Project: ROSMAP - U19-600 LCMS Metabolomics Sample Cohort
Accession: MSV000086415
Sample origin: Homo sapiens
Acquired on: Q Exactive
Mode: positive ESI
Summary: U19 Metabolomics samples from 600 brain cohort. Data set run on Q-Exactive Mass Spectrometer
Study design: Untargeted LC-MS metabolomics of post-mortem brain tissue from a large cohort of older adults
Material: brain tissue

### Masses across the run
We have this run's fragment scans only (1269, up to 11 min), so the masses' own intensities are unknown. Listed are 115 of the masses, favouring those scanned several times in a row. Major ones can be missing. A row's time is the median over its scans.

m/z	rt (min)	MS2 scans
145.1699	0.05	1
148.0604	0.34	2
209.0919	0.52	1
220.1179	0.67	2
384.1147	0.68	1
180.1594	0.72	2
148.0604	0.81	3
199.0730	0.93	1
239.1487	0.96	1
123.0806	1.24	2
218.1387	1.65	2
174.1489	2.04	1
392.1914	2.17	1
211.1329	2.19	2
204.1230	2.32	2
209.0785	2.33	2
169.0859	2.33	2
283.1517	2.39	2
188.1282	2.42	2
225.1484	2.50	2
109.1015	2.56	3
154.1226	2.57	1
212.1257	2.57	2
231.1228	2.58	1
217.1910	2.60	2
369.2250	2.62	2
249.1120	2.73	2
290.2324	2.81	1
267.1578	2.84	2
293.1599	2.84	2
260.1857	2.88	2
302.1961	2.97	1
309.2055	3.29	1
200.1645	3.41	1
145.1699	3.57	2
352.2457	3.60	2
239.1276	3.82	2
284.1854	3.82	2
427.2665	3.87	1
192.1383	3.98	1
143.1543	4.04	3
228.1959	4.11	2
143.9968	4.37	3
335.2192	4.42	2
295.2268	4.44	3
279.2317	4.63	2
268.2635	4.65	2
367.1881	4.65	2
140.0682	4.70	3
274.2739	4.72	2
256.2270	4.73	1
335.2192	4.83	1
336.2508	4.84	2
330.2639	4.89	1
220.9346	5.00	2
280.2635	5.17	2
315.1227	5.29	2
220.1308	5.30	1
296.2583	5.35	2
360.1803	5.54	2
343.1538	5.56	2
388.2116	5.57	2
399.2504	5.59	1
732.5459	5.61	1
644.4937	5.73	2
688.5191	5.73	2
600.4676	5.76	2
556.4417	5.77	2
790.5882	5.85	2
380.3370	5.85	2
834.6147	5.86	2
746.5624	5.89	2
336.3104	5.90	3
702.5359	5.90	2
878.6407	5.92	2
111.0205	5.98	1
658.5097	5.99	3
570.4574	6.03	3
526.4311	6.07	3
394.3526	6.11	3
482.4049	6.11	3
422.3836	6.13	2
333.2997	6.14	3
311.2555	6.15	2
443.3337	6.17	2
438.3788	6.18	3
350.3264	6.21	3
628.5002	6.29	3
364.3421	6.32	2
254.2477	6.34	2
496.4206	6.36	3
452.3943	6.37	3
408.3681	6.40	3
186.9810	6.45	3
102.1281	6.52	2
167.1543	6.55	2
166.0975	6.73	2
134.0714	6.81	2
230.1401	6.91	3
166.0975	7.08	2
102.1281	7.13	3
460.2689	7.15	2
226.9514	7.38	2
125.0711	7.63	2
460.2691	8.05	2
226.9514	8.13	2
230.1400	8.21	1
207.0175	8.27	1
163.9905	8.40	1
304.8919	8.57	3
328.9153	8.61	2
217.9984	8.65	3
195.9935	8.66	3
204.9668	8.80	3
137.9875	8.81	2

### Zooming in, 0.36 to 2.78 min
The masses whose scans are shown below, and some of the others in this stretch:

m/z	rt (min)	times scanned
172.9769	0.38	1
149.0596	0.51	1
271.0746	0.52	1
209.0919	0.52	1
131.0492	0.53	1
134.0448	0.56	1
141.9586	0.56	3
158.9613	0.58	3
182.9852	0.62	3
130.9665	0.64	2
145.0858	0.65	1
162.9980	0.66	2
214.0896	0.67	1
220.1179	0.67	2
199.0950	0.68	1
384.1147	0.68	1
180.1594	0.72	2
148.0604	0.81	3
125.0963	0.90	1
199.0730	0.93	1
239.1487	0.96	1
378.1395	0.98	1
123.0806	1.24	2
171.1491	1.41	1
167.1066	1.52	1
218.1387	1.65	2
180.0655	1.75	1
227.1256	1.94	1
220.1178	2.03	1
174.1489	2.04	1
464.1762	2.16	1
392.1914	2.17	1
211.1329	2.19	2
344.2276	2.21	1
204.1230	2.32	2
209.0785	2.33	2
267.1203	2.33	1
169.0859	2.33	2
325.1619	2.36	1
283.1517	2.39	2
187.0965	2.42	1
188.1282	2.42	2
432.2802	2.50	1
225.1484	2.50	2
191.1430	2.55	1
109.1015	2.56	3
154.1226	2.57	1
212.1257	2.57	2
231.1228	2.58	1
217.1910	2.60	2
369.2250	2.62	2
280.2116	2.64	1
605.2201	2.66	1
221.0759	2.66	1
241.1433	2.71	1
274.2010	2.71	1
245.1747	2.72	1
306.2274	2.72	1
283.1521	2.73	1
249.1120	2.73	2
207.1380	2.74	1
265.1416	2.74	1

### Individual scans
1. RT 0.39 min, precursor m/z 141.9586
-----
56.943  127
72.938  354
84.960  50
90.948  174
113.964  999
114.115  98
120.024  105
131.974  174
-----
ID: Reads as inorganic or metal-containing ion. Estimated probability 0.80.

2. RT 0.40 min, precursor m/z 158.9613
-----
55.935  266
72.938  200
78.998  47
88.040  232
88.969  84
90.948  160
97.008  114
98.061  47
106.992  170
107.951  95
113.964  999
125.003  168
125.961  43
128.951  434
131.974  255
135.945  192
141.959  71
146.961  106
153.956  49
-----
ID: Reads as salt cluster ion. Estimated probability 0.80.

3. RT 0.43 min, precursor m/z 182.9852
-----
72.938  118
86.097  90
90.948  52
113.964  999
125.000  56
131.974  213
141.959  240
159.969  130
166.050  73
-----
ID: Reads as inorganic or metal-containing ion. Estimated probability 0.80.

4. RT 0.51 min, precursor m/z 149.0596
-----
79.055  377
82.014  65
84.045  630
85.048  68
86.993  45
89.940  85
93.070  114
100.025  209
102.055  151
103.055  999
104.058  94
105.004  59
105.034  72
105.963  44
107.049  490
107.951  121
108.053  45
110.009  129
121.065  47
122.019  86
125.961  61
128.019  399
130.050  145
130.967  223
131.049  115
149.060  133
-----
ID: Likely formula C9H8O2 ([M+H]+, ion C9H9O2+). Estimated probability 0.80.
Candidates, with the chance of each:
- O=C(O)CC(O)c1ccccc1 as [M+H-H2O]+, p=0.16
- 3-Isochromanone, O=C1Cc2ccccc2CO1 as [M+H]+, p=0.03
- other, p=0.81
Peak formulas, by exact mass:
- 149.060 C9H9O2+ precursor
- 131.049 C9H7O+ (loss of H2O)
- 121.065 C8H9O+ (loss of CO)
- 107.049 C7H7O+ (loss of C2H2O)
- 105.034 C7H5O+ (loss of C2H4O)
- 103.055 C8H7+ (loss of CH2O2)
- 93.070 C7H9+ (loss of C2O2)
- 79.055 C6H7+ (loss of C3H2O2)

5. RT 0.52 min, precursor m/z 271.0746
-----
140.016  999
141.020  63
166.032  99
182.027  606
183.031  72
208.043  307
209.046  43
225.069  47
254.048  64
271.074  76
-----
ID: [M+H]+ of C11H14N2O4S, probably 3-(Cystein-S-yl)paracetamol, CC(=O)Nc1ccc(O)c(SCC(N)C(=O)O)c1. Estimated probability 0.76. Class: Carboxylic acids and derivatives.
Candidates for C11H14N2O4S [M+H]+, with the chance of each:
- 3-(Cystein-S-yl)paracetamol, CC(=O)Nc1ccc(O)c(SCC(N)C(=O)O)c1, p=0.76
- other, p=0.24
Peak formulas, by exact mass:
- 271.074 C11H15N2O4S+ precursor
- 225.069 C10H13N2O2S+ (loss of CH2O2)
- 208.043 C10H10NO2S+ (loss of CH5NO2)
- 182.027 C8H8NO2S+ (piece *Sc1cc(NC(C)=O)ccc1O)
- 166.032 C8H8NOS+
- 140.016 C6H6NOS+

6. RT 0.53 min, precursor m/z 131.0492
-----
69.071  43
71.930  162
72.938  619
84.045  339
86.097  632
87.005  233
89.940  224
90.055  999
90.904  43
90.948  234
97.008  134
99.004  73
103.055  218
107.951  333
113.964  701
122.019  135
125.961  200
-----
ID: Comes out with scan 4, and the two masses fit one molecule, C9H8O2, as [M+H]+ there and [M+H-H2O]+ here. Without that clue: Losses from the precursor: CO to 103.055. Small ions: 103.055 C8H7+.

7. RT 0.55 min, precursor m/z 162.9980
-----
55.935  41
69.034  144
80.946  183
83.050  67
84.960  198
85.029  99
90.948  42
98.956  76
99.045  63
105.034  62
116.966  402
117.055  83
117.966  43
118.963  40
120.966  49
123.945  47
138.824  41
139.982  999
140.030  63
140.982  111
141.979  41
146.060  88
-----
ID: Reads as inorganic or metal-containing ion. Estimated probability 0.80.

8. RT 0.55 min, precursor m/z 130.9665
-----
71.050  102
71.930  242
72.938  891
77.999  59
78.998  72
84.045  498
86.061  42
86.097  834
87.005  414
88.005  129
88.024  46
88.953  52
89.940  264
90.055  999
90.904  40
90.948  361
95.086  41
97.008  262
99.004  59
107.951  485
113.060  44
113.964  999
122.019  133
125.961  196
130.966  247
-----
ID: Probably not a sample metabolite as such: iron adduct ion, FeC2H5NO2+. Estimated probability 0.97.

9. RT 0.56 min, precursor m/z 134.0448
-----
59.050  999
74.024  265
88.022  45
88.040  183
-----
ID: [M+H]+ of C4H7NO4, probably Aspartic acid, NC(CC(=O)O)C(=O)O. Estimated probability 0.90. Class: Carboxylic acids and derivatives.
Candidates for C4H7NO4 [M+H]+, with the chance of each:
- Aspartic acid, NC(CC(=O)O)C(=O)O, p=0.90
- other, p=0.10
Peak formulas, by exact mass:
- 88.040 C3H6NO2+ (loss of CH2O2)
- 74.024 C2H4NO2+ (loss of C2H4O2)
- 59.050 C3H7O+ (loss of CHNO3)

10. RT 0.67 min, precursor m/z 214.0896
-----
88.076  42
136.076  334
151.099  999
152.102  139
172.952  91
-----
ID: Likely formula C10H15NO2S ([M+H]+, ion C10H16NO2S+). Estimated probability 0.96. Class: Pyridines and derivatives.
Candidates for C10H15NO2S [M+H]+, with the chance of each:
- 4-methoxy-3,5-dimethyl-2-(methylsulfinylmethyl)pyridine, COc1c(C)cnc(CS(C)=O)c1C, p=0.15
- other, p=0.85
Peak formulas, by exact mass:
- 151.099 C9H13NO+•
- 136.076 C8H10NO+ (loss of C2H6OS)
- 88.076 C4H10NO+

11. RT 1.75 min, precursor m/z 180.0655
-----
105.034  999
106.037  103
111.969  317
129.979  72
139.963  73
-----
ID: Composition C9H10NO3+; not identified further. Estimated probability 1.00. Class: Benzene and substituted derivatives.
Peak formulas, by exact mass:
- 105.034 C7H5O+ (loss of C2H5NO2)

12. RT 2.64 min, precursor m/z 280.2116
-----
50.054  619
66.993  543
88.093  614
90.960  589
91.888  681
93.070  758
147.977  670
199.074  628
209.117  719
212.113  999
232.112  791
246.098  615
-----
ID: Best ion formula, uncertain: C13H30NO5+. This ion alone may not settle the call. Much of the strong signal is not assigned to this ion.

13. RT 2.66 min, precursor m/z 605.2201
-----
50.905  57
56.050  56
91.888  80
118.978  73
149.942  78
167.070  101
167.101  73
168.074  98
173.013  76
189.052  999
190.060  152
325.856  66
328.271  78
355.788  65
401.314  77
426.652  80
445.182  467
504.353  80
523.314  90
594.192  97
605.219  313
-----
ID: Best ion formula, uncertain: C28H38NaO13+. Estimated probability 0.75.
Peak formulas, by exact mass:
- 605.219 C28H38NaO13+ precursor
- 190.060 C9H11NaO3+•
- 189.052 C9H10NaO3+
- 167.070 C9H11O3+

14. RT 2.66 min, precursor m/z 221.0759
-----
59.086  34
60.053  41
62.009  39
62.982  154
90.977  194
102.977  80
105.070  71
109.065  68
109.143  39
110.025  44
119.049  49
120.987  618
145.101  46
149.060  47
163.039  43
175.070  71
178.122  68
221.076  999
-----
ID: Formula candidates: C9H18O2PS+ 0.11. Losses from the precursor: CH2O2 to 175.070. Small ions: 145.101 C11H13+, 109.065 C7H9O+, 105.070 C8H9+.

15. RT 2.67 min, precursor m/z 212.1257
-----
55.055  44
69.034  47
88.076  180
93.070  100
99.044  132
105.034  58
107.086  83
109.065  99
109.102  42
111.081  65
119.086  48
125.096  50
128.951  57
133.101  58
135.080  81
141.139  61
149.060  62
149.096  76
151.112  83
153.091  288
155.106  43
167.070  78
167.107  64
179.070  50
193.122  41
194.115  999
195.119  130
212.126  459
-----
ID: Formula candidates: C9H19NNaO3+ 0.35. Losses from the precursor: H2O to 194.115. Small ions: 88.076 C4H10NO+.

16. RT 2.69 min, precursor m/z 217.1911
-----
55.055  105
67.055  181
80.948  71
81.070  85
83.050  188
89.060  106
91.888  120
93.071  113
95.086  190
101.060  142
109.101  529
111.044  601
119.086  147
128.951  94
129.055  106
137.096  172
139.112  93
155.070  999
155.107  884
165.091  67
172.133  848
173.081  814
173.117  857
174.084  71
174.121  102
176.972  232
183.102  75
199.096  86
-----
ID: Best ion formula, uncertain: C11H25N2O2+. This ion alone may not settle the call. Much of the strong signal is not assigned to this ion.

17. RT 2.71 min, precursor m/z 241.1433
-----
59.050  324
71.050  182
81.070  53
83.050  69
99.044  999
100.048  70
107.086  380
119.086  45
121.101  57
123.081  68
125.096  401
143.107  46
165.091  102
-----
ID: Likely formula C13H20O4 ([M+H]+, ion C13H21O4+). Estimated probability 0.86.
Candidates for C13H20O4 [M+H]+, with the chance of each:
- 6,6-dimethylundecane-2,5,7,10-tetrone, CC(=O)CCC(=O)C(C)(C)C(=O)CCC(C)=O (in silico), p=0.13
- tridecane-2,5,9,12-tetrone, CC(=O)CCC(=O)CCCC(=O)CCC(C)=O, p=0.08
- CC12CCC3(OO1)C(C)(C)CCC(=O)C3(C)O2, p=0.03
- other, p=0.76
Peak formulas, by exact mass:
- 165.091 C10H13O2+ (loss of C3H8O2)
- 143.107 C8H15O2+ (loss of C5H6O2)
- 125.096 C8H13O+
- 123.081 C8H11O+
- 121.101 C9H13+
- 119.086 C9H11+
- 107.086 C8H11+
- 99.044 C5H7O2+
- 83.050 C5H7O+
- 81.070 C6H9+
- 71.050 C4H7O+
- 59.050 C3H7O+

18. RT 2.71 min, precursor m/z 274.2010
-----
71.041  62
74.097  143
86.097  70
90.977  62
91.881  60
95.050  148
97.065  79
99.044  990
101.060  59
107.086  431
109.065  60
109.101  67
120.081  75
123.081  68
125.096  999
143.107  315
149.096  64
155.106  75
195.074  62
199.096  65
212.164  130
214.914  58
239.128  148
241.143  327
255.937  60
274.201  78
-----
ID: Composition C14H28NO4+; not identified further. Estimated probability 0.99.
Peak formulas, by exact mass:
- 274.201 C14H28NO4+ precursor
- 212.164 C12H22NO2+ (loss of C2H6O2)
- 155.106 C9H15O2+
- 149.096 C10H13O+
- 143.107 C8H15O2+
- 125.096 C8H13O+
- 123.081 C8H11O+
- 109.101 C8H13+
- 109.065 C7H9O+
- 107.086 C8H11+
- 101.060 C5H9O2+
- 99.044 C5H7O2+
- 97.065 C6H9O+
- 95.050 C6H7O+

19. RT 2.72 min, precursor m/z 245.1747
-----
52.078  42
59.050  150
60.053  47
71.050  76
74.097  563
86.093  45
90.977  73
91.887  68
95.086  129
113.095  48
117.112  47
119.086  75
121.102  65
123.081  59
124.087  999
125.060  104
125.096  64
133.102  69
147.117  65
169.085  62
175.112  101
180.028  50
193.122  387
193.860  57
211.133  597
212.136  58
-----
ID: Composition C13H25O4+; not identified further. A better scan would help confirm this.

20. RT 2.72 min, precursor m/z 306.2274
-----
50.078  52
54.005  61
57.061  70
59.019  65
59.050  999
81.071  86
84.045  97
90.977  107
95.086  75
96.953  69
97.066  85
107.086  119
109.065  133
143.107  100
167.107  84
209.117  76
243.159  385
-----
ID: Likely formula C15H28O5 ([M+NH4]+, ion C15H32NO5+). Estimated probability 0.71.
Peak formulas, by exact mass:
- 243.159 C13H23O4+
- 167.107 C10H15O2+
- 143.107 C8H15O2+
- 109.065 C7H9O+
- 107.086 C8H11+
- 97.066 C6H9O+
- 95.086 C7H11+
- 81.071 C6H9+
- 59.050 C3H7O+

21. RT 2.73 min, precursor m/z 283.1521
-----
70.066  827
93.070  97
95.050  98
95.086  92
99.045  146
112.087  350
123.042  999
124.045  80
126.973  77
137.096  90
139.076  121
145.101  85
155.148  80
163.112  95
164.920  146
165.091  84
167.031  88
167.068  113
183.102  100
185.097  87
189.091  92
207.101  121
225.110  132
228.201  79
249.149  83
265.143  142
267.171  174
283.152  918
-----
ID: Losses from the precursor: H2O to 265.143. Small ions: 145.101 C11H13+, 137.096 C9H13O+, 112.087 C5H10N3+, 99.045 C5H7O2+, 95.086 C7H11+, 93.070 C7H9+.

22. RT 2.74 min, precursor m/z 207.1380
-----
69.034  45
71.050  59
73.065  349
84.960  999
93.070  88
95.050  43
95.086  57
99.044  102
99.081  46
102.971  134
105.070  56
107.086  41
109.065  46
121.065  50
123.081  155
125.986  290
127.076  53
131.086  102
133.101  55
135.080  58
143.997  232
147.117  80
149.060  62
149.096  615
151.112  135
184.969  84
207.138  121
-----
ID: Composition C13H19O2+; not identified further. Possibly formed in the source. Much of the strong signal is not assigned to this ion.

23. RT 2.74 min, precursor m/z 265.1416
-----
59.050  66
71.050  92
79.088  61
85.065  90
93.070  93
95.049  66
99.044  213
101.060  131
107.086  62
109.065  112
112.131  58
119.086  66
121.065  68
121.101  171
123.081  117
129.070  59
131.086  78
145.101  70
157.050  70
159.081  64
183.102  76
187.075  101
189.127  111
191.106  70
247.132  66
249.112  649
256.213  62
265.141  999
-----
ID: Best ion formula, uncertain: C13H22NaO4+. This ion alone may not settle the call. Estimated probability 0.74.
Peak formulas, by exact mass:
- 265.141 C13H22NaO4+ precursor
- 189.127 C13H17O+
- 183.102 C10H15O3+ (loss of C3H7NaO)
- 159.081 C11H11O+
- 157.050 C7H9O4+
- 145.101 C11H13+
- 131.086 C10H11+
- 129.070 C10H9+
- 123.081 C8H11O+
- 121.101 C9H13+
- 121.065 C8H9O+
- 119.086 C9H11+
- 109.065 C7H9O+
- 107.086 C8H11+
- 101.060 C5H9O2+
- 99.044 C5H7O2+
- 95.049 C6H7O+
- 93.070 C7H9+
- 85.065 C5H9O+
- 71.050 C4H7O+
- 59.050 C3H7O+

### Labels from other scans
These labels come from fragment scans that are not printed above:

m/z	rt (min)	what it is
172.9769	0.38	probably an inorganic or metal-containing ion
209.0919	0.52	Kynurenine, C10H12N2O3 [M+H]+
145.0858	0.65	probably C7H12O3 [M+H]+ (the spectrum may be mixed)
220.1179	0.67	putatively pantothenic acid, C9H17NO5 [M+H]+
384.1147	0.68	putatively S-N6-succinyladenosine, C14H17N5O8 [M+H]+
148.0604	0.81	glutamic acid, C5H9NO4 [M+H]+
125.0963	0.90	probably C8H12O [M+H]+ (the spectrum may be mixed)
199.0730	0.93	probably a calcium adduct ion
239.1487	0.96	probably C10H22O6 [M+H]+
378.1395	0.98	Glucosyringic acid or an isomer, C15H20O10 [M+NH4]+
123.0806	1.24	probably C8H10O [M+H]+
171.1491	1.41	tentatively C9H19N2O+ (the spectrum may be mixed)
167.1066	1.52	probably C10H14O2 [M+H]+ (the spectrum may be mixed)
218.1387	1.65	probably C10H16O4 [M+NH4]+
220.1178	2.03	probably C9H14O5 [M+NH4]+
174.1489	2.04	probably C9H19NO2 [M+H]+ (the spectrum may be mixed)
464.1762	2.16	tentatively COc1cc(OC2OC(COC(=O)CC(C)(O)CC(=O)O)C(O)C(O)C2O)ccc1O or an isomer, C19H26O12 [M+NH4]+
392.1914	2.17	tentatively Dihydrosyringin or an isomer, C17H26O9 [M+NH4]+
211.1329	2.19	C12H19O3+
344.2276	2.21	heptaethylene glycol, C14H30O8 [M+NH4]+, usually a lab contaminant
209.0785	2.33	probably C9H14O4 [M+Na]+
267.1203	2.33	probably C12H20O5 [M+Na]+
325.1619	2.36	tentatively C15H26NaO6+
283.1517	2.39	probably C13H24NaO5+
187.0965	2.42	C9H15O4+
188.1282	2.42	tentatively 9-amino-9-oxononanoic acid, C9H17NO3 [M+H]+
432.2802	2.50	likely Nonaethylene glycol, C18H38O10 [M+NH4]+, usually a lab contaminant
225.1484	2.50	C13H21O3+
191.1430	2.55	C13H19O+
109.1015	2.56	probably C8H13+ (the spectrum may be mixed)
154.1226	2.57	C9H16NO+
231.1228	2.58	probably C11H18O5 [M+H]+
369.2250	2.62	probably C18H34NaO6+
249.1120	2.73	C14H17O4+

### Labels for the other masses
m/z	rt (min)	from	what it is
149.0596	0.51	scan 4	probably C9H8O2 [M+H]+
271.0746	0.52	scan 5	likely 3-(Cystein-S-yl)paracetamol, C11H14N2O4S [M+H]+
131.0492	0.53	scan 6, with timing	probably [M+H-H2O]+ of the molecule that gives 149.0596 (C9H8O2)
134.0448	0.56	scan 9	likely Aspartic acid, C4H7NO4 [M+H]+
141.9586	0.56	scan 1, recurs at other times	probably an inorganic or metal-containing ion (perhaps background, or a peak's tail)
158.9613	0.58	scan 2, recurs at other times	probably a salt cluster ion (perhaps background, or a peak's tail)
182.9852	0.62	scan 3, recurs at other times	probably an inorganic or metal-containing ion (perhaps background, or a peak's tail)
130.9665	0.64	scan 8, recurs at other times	probably an iron adduct ion (perhaps background, or a peak's tail)
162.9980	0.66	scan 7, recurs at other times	probably an inorganic or metal-containing ion (perhaps background, or a peak's tail)
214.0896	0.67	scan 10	probably C10H15NO2S [M+H]+
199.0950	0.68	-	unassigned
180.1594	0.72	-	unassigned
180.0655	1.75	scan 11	C9H10NO3+
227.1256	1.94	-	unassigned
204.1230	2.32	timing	probably [M+NH4]+ of the molecule that gives 209.0785 (C9H14O4)
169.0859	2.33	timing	probably [M+H-H2O]+ of the molecule that gives 209.0785 (C9H14O4)
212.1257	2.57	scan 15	unassigned
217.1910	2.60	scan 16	tentatively C11H25N2O2+ (the spectrum may be mixed)
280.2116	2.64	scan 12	tentatively C13H30NO5+ (the spectrum may be mixed)
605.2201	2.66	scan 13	tentatively C28H38NaO13+
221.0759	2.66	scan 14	unassigned
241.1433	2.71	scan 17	probably C13H20O4 [M+H]+
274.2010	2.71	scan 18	C14H28NO4+
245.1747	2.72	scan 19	probably C13H25O4+
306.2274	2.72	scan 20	probably C15H28O5 [M+NH4]+
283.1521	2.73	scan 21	unassigned
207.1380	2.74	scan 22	probably C13H19O2+ (the spectrum may be mixed)
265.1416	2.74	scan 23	tentatively C13H22NaO4+

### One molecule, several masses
- At 0.51 min, 2 masses probably come from one molecule, C9H8O2: 149.0596 [M+H]+ and 131.0492 [M+H-H2O]+.
- At 2.33 min, 3 masses probably come from one molecule, C9H14O4: 209.0785 [M+Na]+, 204.1230 [M+NH4]+ and 169.0859 [M+H-H2O]+.